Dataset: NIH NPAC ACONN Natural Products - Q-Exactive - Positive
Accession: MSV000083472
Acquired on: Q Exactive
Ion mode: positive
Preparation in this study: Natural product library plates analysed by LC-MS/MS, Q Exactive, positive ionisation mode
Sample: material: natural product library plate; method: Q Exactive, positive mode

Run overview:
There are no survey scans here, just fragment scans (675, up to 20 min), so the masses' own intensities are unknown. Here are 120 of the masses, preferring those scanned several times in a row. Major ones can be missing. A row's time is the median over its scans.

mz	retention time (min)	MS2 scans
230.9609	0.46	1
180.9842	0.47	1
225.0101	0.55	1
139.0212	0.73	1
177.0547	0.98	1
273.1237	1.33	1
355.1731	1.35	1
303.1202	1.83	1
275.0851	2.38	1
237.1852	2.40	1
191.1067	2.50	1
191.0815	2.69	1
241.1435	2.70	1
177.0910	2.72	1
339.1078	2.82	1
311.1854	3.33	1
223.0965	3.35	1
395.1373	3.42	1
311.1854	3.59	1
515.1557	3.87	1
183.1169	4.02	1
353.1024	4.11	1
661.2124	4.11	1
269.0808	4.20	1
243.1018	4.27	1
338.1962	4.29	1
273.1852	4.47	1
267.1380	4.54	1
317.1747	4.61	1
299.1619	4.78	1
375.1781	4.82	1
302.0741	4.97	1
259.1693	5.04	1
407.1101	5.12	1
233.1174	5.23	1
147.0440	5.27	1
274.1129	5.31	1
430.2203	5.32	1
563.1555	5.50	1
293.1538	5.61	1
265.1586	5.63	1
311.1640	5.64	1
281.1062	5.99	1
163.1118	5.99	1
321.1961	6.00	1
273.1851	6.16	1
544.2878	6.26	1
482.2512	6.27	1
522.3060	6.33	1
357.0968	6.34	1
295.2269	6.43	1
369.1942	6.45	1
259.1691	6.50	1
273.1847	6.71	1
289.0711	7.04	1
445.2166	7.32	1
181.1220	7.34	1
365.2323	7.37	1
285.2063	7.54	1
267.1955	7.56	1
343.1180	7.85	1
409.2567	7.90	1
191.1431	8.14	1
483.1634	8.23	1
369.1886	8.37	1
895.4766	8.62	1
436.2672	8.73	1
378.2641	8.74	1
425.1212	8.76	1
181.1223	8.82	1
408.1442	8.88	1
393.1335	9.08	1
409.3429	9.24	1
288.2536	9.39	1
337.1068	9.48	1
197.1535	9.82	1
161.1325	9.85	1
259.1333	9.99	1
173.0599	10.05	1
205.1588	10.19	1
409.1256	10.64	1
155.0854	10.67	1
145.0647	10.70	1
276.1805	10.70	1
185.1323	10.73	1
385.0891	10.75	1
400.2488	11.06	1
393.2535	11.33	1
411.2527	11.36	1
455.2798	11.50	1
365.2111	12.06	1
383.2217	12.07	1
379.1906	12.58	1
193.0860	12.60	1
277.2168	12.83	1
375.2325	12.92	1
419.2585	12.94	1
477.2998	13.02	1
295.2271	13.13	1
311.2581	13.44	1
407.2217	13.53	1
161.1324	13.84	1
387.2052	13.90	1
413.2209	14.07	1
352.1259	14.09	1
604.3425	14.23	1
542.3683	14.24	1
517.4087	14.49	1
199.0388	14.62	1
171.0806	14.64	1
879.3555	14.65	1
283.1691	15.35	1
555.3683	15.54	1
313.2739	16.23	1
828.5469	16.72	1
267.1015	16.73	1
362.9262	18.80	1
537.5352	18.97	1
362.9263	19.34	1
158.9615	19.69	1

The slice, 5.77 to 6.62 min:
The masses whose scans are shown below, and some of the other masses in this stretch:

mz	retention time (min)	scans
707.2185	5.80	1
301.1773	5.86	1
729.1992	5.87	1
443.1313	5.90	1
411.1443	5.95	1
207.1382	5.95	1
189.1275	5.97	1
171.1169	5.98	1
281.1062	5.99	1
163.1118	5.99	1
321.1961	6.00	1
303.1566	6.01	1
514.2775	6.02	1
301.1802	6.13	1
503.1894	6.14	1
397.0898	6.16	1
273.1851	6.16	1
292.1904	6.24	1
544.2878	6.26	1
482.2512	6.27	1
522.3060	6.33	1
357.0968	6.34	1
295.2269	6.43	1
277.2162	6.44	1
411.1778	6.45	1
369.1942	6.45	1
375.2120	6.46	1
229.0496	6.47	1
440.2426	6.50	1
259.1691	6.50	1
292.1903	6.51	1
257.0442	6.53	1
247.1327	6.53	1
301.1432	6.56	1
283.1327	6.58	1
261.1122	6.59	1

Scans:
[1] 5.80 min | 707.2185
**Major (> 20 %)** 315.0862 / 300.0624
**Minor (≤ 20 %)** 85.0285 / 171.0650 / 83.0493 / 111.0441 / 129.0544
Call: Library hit: Isolinariinn C; C33H38O17; [M+H]+; COc1ccc(-c2cc(=O)c3c(O)c(OC)c(OC4OC(COC5OC(C)C(O)C(OC(C)=O)C5OC(C)=O)C(O)C(O)C4O)cc3o2)cc1. No standard was run, so an isomer is possible. Compound class: Phenylpropanoids and polyketides > Flavonoids.
Fragment ions:
- 83.0493: C5H7O+
- 85.0285: C4H5O2+
- 111.0441: C6H7O2+
- 129.0544: C6H9O3+
- 171.0650: C8H11O4+
- 300.0624: C16H12O6+•
- 315.0862: C17H15O6+

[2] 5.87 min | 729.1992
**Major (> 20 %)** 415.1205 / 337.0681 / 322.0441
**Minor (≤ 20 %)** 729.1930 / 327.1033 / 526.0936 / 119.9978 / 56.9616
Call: Elutes with scan 1, and the two masses fit one molecule, C33H38O17, as [M+H]+ there and [M+Na]+ here. [M+Na]+ of C33H38O17; probably Isolinariinn C, COc1ccc(-c2cc(=O)c3c(O)c(OC)c(OC4OC(COC5OC(C)C(O)C(OC(C)=O)C5OC(C)=O)C(O)C(O)C4O)cc3o2)cc1 or a near isomer. (p = 0.81).
Fragment ions:
- 322.0441: C16H11NaO6+•
- 337.0681: C17H14NaO6+
- 415.1205: C16H24NaO11+
- 729.1930: precursor

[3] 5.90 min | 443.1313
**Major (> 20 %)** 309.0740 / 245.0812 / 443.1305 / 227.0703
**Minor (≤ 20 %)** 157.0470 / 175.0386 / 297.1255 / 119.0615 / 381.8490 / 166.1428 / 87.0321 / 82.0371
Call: Likely formula C21H24O9 ([M+Na]+, ion C21H24NaO9+). (p = 0.97). Likely class: Coumarins and derivatives.
Fragment ions:
- 157.0470: C5H10NaO4+
- 175.0386: C10H7O3+
- 227.0703: C14H11O3+
- 245.0812: C14H13O4+
- 309.0740: C16H14NaO5+
- 443.1305: precursor

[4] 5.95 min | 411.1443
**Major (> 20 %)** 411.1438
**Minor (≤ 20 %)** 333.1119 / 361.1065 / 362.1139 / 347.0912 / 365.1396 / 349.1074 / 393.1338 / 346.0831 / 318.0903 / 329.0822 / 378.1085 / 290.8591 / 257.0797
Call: Ion formula C23H23O7+; adduct and structure open. (p = 0.98).
Fragment ions:
- 333.1119: C21H17O4+ (loss of C2H6O3)
- 346.0831: C21H14O5+•
- 347.0912: C21H15O5+
- 349.1074: C21H17O5+ (loss of C2H6O2)
- 361.1065: C22H17O5+
- 362.1139: C22H18O5+•
- 365.1396: C22H21O5+ (loss of CH2O2)
- 378.1085: C22H18O6+•
- 393.1338: C23H21O6+ (loss of H2O)
- 411.1438: precursor

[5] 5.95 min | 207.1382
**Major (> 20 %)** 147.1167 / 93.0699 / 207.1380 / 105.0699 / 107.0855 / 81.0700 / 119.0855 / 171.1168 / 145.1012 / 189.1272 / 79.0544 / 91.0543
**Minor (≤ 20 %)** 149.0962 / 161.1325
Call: Ion formula C13H19O2+; adduct and structure open. (p = 1.00).
Fragment ions:
- 79.0544: C6H7+
- 81.0700: C6H9+
- 91.0543: C7H7+
- 93.0699: C7H9+
- 105.0699: C8H9+
- 107.0855: C8H11+
- 119.0855: C9H11+ (loss of C4H8O2)
- 145.1012: C11H13+ (loss of C2H6O2)
- 147.1167: C11H15+ (loss of C2H4O2)
- 149.0962: C10H13O+ (loss of C3H6O)
- 161.1325: C12H17+ (loss of CH2O2)
- 171.1168: C13H15+ (loss of 2 H2O)
- 189.1272: C13H17O+ (loss of H2O)
- 207.1380: precursor

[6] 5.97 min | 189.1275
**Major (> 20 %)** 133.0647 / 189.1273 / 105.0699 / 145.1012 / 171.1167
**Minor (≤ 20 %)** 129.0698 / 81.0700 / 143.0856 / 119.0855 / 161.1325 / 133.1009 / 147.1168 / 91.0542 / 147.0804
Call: Ion formula C13H17O+; adduct and structure open. (p = 0.99).
Fragment ions:
- 81.0700: C6H9+
- 91.0542: C7H7+ (loss of C6H10O)
- 105.0699: C8H9+ (loss of C5H8O)
- 119.0855: C9H11+ (loss of C4H6O)
- 129.0698: C10H9+ (loss of C3H8O)
- 133.0647: C9H9O+ (loss of C4H8)
- 133.1009: C10H13+ (loss of C3H4O)
- 143.0856: C11H11+ (loss of C2H6O)
- 145.1012: C11H13+ (loss of C2H4O)
- 147.0804: C10H11O+ (loss of C3H6)
- 147.1168: C11H15+ (loss of C2H2O)
- 161.1325: C12H17+ (loss of CO)
- 171.1167: C13H15+ (loss of H2O)
- 189.1273: precursor

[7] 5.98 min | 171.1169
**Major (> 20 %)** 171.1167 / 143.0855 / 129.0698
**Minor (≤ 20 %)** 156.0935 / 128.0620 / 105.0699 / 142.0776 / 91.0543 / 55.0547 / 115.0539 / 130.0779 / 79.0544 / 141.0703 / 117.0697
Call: Ion formula C13H15+; adduct and structure open. (p = 0.99).
Fragment ions:
- 55.0547: C4H7+
- 91.0543: C7H7+ (loss of C6H8)
- 105.0699: C8H9+ (loss of C5H6)
- 115.0539: C9H7+ (loss of C4H8)
- 128.0620: C10H8+•
- 129.0698: C10H9+ (loss of C3H6)
- 143.0855: C11H11+ (loss of C2H4)
- 156.0935: C12H12+•
- 171.1167: precursor

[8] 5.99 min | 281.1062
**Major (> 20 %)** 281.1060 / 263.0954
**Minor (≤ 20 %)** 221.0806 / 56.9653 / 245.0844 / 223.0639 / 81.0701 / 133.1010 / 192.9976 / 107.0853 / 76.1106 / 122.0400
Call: Neutral losses: H2O to 263.0954, 2 H2O to 245.0844. Small ions: 133.1010 C10H13+, 107.0853 C8H11+, 81.0701 C6H9+. No confident formula. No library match.

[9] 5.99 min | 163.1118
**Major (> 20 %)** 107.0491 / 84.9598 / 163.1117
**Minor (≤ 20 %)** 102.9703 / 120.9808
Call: Likely formula C11H14O ([M+H]+, ion C11H15O+). (p = 0.89).
Structure candidates for C11H14O [M+H]+, most likely first:
- 6-methyl-5,6,7,8-tetrahydronaphthalen-1-ol, CC1CCc2c(O)cccc2C1 0.11
- 4-(2,2-dimethylcyclopropyl)phenol, CC1(C)CC1c1ccc(O)cc1 0.03
- 3-(cyclobutylmethyl)phenol, Oc1cccc(CC2CCC2)c1 0.03
- 4-(cyclobutylmethyl)phenol, Oc1ccc(CC2CCC2)cc1 0.03
- 4-(2-cyclopropylethyl)phenol, Oc1ccc(CCC2CC2)cc1 0.03
- other 0.77
Fragment ions:
- 107.0491: C7H7O+ (loss of C4H8)
- 163.1117: precursor

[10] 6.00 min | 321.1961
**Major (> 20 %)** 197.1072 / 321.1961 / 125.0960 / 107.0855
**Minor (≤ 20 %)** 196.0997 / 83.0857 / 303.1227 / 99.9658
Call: Ion formula C21H25N2O+; adduct and structure open. (p = 0.99).
Fragment ions:
- 83.0857: C6H11+
- 107.0855: C8H11+
- 125.0960: C8H13O+
- 197.1072: C13H13N2+
- 321.1961: precursor

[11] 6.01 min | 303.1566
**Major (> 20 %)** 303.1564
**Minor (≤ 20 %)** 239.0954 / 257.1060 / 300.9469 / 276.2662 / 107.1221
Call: Best ion formula, uncertain: C16H24NaO4+.

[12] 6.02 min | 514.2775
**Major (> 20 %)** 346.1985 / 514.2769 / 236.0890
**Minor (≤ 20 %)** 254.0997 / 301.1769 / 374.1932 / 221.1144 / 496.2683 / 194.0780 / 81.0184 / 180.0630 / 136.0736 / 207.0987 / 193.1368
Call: Likely formula C27H41NO7 ([M+Na]+, ion C27H41NNaO7+). (p = 0.92).
Fragment ions:
- 236.0890: C10H15NNaO4+
- 254.0997: C10H17NNaO5+
- 301.1769: C17H26NaO3+
- 346.1985: C18H29NNaO4+
- 514.2769: precursor

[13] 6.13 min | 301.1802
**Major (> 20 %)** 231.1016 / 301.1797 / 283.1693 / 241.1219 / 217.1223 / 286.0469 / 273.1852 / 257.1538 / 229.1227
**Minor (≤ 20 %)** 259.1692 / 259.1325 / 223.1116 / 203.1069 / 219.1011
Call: Ion formula C19H25O3+; adduct and structure open. (p = 1.00).
Fragment ions:
- 203.1069: C13H15O2+ (loss of C6H10O)
- 217.1223: C14H17O2+ (loss of C5H8O)
- 219.1011: C13H15O3+ (loss of C6H10)
- 223.1116: C16H15O+
- 229.1227: C15H17O2+ (loss of C4H8O)
- 231.1016: C14H15O3+ (loss of C5H10)
- 241.1219: C16H17O2+ (loss of C3H8O)
- 257.1538: C17H21O2+ (loss of C2H4O)
- 259.1325: C16H19O3+ (loss of C3H6)
- 259.1692: C17H23O2+ (loss of C2H2O)
- 273.1852: C18H25O2+ (loss of CO)
- 283.1693: C19H23O2+ (loss of H2O)
- 301.1797: precursor

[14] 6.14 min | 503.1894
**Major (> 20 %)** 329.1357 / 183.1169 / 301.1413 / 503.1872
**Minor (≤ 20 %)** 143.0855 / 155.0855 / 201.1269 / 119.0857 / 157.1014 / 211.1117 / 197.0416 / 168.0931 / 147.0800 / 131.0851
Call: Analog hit: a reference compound | C=CC1(C)CC(OC(=O)C(=CCOC(C)=O)CO)C(C(=C)C(=O)OC)C(O)C1C(=C)CO | [M+Na]+ | delta +27.9949 | +CO. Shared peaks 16, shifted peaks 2. So [M+Na]+ of C24H32O10. Treat the relationship as a lead only.
Fragment ions:
- 119.0857: C9H11+
- 131.0851: C10H11+
- 143.0855: C11H11+
- 147.0800: C10H11O+
- 155.0855: C12H11+
- 157.1014: C12H13+
- 168.0931: C13H12+•
- 183.1169: C14H15+
- 197.0416: C7H10NaO5+
- 201.1269: C14H17O+
- 211.1117: C15H15O+
- 301.1413: C16H22NaO4+
- 329.1357: C17H22NaO5+
- 503.1872: precursor

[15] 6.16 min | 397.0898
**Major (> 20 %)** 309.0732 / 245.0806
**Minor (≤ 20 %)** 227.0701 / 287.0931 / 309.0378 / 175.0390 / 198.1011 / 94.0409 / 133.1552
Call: Best ion formula, uncertain: C19H18NaO8+. (p = 0.72).
Fragment ions:
- 175.0390: C10H7O3+
- 227.0701: C14H11O3+
- 245.0806: C14H13O4+
- 309.0378: C15H10NaO6+ (loss of C4H8O2)
- 309.0732: C16H14NaO5+ (loss of C3H4O3)

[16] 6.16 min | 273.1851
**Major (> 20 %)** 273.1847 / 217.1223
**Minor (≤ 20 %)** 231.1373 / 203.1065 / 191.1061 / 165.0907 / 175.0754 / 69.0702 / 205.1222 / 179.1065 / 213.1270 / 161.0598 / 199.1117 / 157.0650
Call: Best ion formula, uncertain: C18H25O2+. A better scan would help confirm this. (p = 0.59).
Fragment ions:
- 69.0702: C5H9+
- 157.0650: C11H9O+
- 161.0598: C10H9O2+
- 165.0907: C10H13O2+
- 175.0754: C11H11O2+ (loss of C7H14)
- 179.1065: C11H15O2+ (loss of C7H10)
- 191.1061: C12H15O2+ (loss of C6H10)
- 199.1117: C14H15O+ (loss of C4H10O)
- 203.1065: C13H15O2+ (loss of C5H10)
- 205.1222: C13H17O2+ (loss of C5H8)
- 213.1270: C15H17O+ (loss of C3H8O)
- 217.1223: C14H17O2+ (loss of C4H8)
- 231.1373: C15H19O2+ (loss of C3H6)
- 273.1847: precursor

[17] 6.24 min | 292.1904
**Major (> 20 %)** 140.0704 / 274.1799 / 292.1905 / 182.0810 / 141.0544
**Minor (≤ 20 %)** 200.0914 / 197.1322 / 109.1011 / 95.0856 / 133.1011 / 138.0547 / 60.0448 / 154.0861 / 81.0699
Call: Best ion formula, uncertain: C17H26NO3+. (p = 0.83).
Structure candidates for C17H25NO3 [M+H]+, most likely first:
- CC=CC(C)=CC(C)C(=O)CCCC1CC(=O)NC(=O)C1 (in silico) 0.12
- other 0.88
Fragment ions:
- 60.0448: C2H6NO+
- 81.0699: C6H9+
- 95.0856: C7H11+
- 109.1011: C8H13+
- 133.1011: C10H13+
- 138.0547: C7H8NO2+
- 140.0704: C7H10NO2+
- 141.0544: C7H9O3+
- 154.0861: C8H12NO2+
- 182.0810: C9H12NO3+
- 197.1322: C15H17+
- 274.1799: C17H24NO2+ (loss of H2O)
- 292.1905: precursor

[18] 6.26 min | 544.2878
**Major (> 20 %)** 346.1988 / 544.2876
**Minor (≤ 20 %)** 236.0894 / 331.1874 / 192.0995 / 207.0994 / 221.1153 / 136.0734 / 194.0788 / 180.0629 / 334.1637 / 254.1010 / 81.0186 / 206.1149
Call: Likely formula C28H43NO8 ([M+Na]+, ion C28H43NNaO8+). (p = 0.92).
Fragment ions:
- 136.0734: C6H11NNaO+
- 180.0629: C7H11NNaO3+
- 192.0995: C9H15NNaO2+
- 194.0788: C8H13NNaO3+
- 207.0994: C10H16NaO3+
- 221.1153: C11H18NaO3+
- 236.0894: C10H15NNaO4+
- 331.1874: C18H28NaO4+
- 346.1988: C18H29NNaO4+
- 544.2876: precursor

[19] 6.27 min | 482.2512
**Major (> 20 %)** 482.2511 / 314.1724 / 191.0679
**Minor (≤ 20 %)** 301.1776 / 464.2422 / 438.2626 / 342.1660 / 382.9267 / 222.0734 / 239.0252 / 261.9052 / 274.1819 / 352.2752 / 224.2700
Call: Likely formula C26H37NO6 ([M+Na]+, ion C26H37NNaO6+). (p = 0.79).
Structure candidates for C26H37NO6 [M+Na]+, most likely first:
- 8-desmethoxy-isomigrastatin, CC(=CC(C)C(=O)CCCC1CC(=O)NC(=O)C1)C1OC(=O)C=CCCC=CCC(O)C1C 0.12
- CC1=CC(C)C(O)CC=CCCC=CC(=O)OC1C(C)C(=O)CCCC1CC(=O)NC(=O)C1 0.04
- other 0.84
Fragment ions:
- 191.0679: C9H12NaO3+
- 301.1776: C17H26NaO3+
- 314.1724: C17H25NNaO3+
- 438.2626: C25H37NNaO4+ (loss of CO2)
- 464.2422: C26H35NNaO5+ (loss of H2O)
- 482.2511: precursor

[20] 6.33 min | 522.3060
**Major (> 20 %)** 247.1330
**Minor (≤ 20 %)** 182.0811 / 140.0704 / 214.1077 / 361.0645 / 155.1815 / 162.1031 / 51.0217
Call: Elutes with scan 18, and the two masses fit one molecule, C28H43NO8, as [M+Na]+ there and [M+H]+ here. That would make the ion C28H44NO8+.
Fragment ions:
- 140.0704: C7H10NO2+
- 182.0811: C9H12NO3+
- 214.1077: C10H16NO4+
- 247.1330: C15H19O3+

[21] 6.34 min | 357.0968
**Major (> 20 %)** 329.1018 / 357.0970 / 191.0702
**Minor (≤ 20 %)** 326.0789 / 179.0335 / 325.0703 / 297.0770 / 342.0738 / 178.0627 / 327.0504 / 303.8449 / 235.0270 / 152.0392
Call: Ion formula C19H17O7+; adduct and structure open. (p = 0.98). Likely class: Isoflavonoids.
Fragment ions:
- 179.0335: C9H7O4+
- 191.0702: C11H11O3+
- 325.0703: C18H13O6+ (loss of CH4O)
- 326.0789: C18H14O6+•
- 327.0504: C17H11O7+ (loss of C2H6)
- 329.1018: C18H17O6+ (loss of CO)
- 357.0970: precursor

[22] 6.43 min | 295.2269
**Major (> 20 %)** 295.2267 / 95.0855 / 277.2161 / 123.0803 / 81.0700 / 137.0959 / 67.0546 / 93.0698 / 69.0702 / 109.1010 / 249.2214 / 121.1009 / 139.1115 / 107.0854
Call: Ion formula C18H31O3+; adduct and structure open. (p = 1.00).
Fragment ions:
- 67.0546: C5H7+
- 69.0702: C5H9+
- 81.0700: C6H9+
- 93.0698: C7H9+
- 95.0855: C7H11+
- 107.0854: C8H11+
- 109.1010: C8H13+
- 121.1009: C9H13+
- 123.0803: C8H11O+
- 137.0959: C9H13O+
- 139.1115: C9H15O+
- 249.2214: C17H29O+ (loss of CH2O2)
- 277.2161: C18H29O2+ (loss of H2O)
- 295.2267: precursor

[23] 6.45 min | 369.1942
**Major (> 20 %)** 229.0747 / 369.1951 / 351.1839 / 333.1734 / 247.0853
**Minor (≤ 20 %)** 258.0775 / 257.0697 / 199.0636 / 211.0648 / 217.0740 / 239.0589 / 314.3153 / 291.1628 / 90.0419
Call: Likely metal adduct ion. (p = 0.60)

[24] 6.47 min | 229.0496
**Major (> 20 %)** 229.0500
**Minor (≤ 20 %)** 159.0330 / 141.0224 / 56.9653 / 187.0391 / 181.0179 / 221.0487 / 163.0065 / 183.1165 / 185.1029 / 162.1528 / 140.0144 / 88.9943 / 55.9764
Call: Best ion formula, uncertain: C13H9O4+. Possibly formed in the source.

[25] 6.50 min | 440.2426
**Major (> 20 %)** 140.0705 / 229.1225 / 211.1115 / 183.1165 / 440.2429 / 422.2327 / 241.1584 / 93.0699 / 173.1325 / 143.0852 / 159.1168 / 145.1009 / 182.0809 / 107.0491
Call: Best ion formula, uncertain: C26H34NO5+. (p = 0.71).
Fragment ions:
- 93.0699: C7H9+
- 107.0491: C7H7O+
- 140.0705: C7H10NO2+
- 143.0852: C11H11+
- 145.1009: C11H13+
- 159.1168: C12H15+
- 173.1325: C13H17+
- 182.0809: C9H12NO3+
- 183.1165: C14H15+
- 211.1115: C15H15O+
- 229.1225: C15H17O2+
- 241.1584: C17H21O+
- 422.2327: C26H32NO4+ (loss of H2O)
- 440.2429: precursor

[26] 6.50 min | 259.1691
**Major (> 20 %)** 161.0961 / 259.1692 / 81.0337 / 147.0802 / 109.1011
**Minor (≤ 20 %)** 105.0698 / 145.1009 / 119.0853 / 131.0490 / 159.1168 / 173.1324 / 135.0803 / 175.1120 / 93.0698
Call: Ion formula C17H23O2+; adduct and structure open. (p = 1.00).
Fragment ions:
- 81.0337: C5H5O+
- 93.0698: C7H9+
- 105.0698: C8H9+
- 109.1011: C8H13+
- 119.0853: C9H11+
- 131.0490: C9H7O+
- 135.0803: C9H11O+
- 145.1009: C11H13+
- 147.0802: C10H11O+
- 159.1168: C12H15+
- 161.0961: C11H13O+ (loss of C6H10O)
- 173.1324: C13H17+ (loss of C4H6O2)
- 175.1120: C12H15O+ (loss of C5H8O)
- 259.1692: precursor

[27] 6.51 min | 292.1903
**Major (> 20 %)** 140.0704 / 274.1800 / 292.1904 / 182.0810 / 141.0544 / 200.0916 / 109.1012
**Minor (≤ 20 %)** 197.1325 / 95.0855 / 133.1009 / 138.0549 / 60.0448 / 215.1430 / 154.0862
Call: Best ion formula, uncertain: C17H26NO3+. (p = 0.83).
Structure candidates for C17H25NO3 [M+H]+, most likely first:
- CC=CC(C)=CC(C)C(=O)CCCC1CC(=O)NC(=O)C1 (in silico) 0.12
- other 0.88
Fragment ions:
- 60.0448: C2H6NO+
- 95.0855: C7H11+
- 109.1012: C8H13+
- 133.1009: C10H13+
- 138.0549: C7H8NO2+
- 140.0704: C7H10NO2+
- 141.0544: C7H9O3+
- 154.0862: C8H12NO2+
- 182.0810: C9H12NO3+
- 197.1325: C15H17+
- 215.1430: C15H19O+ (loss of C2H7NO2)
- 274.1800: C17H24NO2+ (loss of H2O)
- 292.1904: precursor

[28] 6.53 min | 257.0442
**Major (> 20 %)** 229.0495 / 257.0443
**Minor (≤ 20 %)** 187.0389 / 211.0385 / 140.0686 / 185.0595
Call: Ion formula C14H9O5+; adduct and structure open. (p = 0.96).
Fragment ions:
- 187.0389: C11H7O3+ (loss of C3H2O2)
- 229.0495: C13H9O4+ (loss of CO)
- 257.0443: precursor

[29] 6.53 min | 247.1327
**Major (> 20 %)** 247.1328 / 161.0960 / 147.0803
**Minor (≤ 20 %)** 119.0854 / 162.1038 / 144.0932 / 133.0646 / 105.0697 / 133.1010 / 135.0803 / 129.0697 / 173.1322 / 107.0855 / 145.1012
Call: Ion formula C15H19O3+; adduct and structure open. (p = 1.00).
Fragment ions:
- 105.0697: C8H9+
- 107.0855: C8H11+
- 119.0854: C9H11+
- 129.0697: C10H9+
- 133.0646: C9H9O+
- 133.1010: C10H13+
- 135.0803: C9H11O+
- 144.0932: C11H12+•
- 145.1012: C11H13+
- 147.0803: C10H11O+
- 161.0960: C11H13O+ (loss of C4H6O2)
- 162.1038: C11H14O+•
- 173.1322: C13H17+ (loss of C2H2O3)
- 247.1328: precursor

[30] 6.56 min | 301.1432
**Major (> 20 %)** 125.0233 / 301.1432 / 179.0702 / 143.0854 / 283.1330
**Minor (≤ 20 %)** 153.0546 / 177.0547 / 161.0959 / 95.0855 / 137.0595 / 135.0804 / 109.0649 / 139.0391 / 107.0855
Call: Ion formula C18H21O4+; adduct and structure open. (p = 0.99).
Fragment ions:
- 95.0855: C7H11+
- 107.0855: C8H11+
- 109.0649: C7H9O+
- 125.0233: C6H5O3+
- 135.0804: C9H11O+
- 137.0595: C8H9O2+
- 139.0391: C7H7O3+
- 143.0854: C11H11+
- 153.0546: C8H9O3+
- 161.0959: C11H13O+
- 177.0547: C10H9O3+
- 179.0702: C10H11O3+
- 283.1330: C18H19O3+ (loss of H2O)
- 301.1432: precursor

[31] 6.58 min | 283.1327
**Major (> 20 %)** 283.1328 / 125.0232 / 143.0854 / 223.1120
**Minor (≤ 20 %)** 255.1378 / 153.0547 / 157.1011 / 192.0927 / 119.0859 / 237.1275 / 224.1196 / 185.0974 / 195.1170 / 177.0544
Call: Ion formula C18H19O3+; adduct and structure open. (p = 0.99).
Fragment ions:
- 119.0859: C9H11+
- 125.0232: C6H5O3+
- 143.0854: C11H11+
- 153.0547: C8H9O3+
- 157.1011: C12H13+
- 177.0544: C10H9O3+
- 192.0927: C15H12+•
- 195.1170: C15H15+ (loss of C3H4O3)
- 223.1120: C16H15O+ (loss of C2H4O2)
- 224.1196: C16H16O+•
- 237.1275: C17H17O+ (loss of CH2O2)
- 255.1378: C17H19O2+ (loss of CO)
- 283.1328: precursor

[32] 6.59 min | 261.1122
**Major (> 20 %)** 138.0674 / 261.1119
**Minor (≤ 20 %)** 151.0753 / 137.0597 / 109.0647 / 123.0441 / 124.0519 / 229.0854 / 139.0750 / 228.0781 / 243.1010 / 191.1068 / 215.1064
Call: Ion formula C15H17O4+; adduct and structure open. (p = 1.00). Likely class: Benzene and substituted derivatives.
Fragment ions:
- 109.0647: C7H9O+
- 137.0597: C8H9O2+
- 138.0674: C8H10O2+•
- 151.0753: C9H11O2+
- 261.1119: precursor

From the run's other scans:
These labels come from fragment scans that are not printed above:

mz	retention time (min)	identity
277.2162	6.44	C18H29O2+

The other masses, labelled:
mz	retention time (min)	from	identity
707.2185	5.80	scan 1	putatively Isolinariinn C or an isomer, C33H38O17 [M+H]+
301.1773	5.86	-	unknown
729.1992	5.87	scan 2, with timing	probably [M+Na]+ of the molecule that gives 707.2185 (putatively Isolinariinn C or an isomer)
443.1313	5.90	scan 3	probably C21H24O9 [M+Na]+
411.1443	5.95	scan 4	C23H23O7+
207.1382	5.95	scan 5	C13H19O2+
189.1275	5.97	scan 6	C13H17O+
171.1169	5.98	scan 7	C13H15+
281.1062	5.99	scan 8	unknown
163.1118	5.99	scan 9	probably C11H14O [M+H]+
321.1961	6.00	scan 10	C21H25N2O+
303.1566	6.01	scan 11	tentatively C16H24NaO4+
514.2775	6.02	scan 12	probably C27H41NO7 [M+Na]+
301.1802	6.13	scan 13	C19H25O3+
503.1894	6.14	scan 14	probably C24H32O10 [M+Na]+
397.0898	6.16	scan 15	tentatively C19H18NaO8+
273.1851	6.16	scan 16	tentatively C18H25O2+
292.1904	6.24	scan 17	tentatively C17H26NO3+
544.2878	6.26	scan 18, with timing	probably [M+Na]+ of the molecule that gives 522.3060 (C28H43NO8)
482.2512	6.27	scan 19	probably C26H37NO6 [M+Na]+
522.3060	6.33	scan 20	probably C28H43NO8 [M+H]+
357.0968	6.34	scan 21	C19H17O7+
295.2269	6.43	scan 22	C18H31O3+
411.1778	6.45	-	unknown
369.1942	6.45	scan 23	probably a metal adduct ion
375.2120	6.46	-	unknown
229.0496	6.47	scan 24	tentatively C13H9O4+
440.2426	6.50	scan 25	tentatively C26H34NO5+
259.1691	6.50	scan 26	C17H23O2+
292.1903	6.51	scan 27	tentatively C17H26NO3+
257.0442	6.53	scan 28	C14H9O5+
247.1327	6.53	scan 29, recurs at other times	C15H19O3+ (perhaps background, or a peak's tail)
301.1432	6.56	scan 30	C18H21O4+
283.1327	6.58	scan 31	C18H19O3+
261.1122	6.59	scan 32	C15H17O4+

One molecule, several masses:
- At 5.80 min, 2 masses probably come from one molecule, putatively Isolinariinn C or an isomer (C33H38O17): 707.2185 [M+H]+ and 729.1992 [M+Na]+.
- At 6.33 min, 2 masses probably come from one molecule, C28H43NO8: 522.3060 [M+H]+ and 544.2878 [M+Na]+.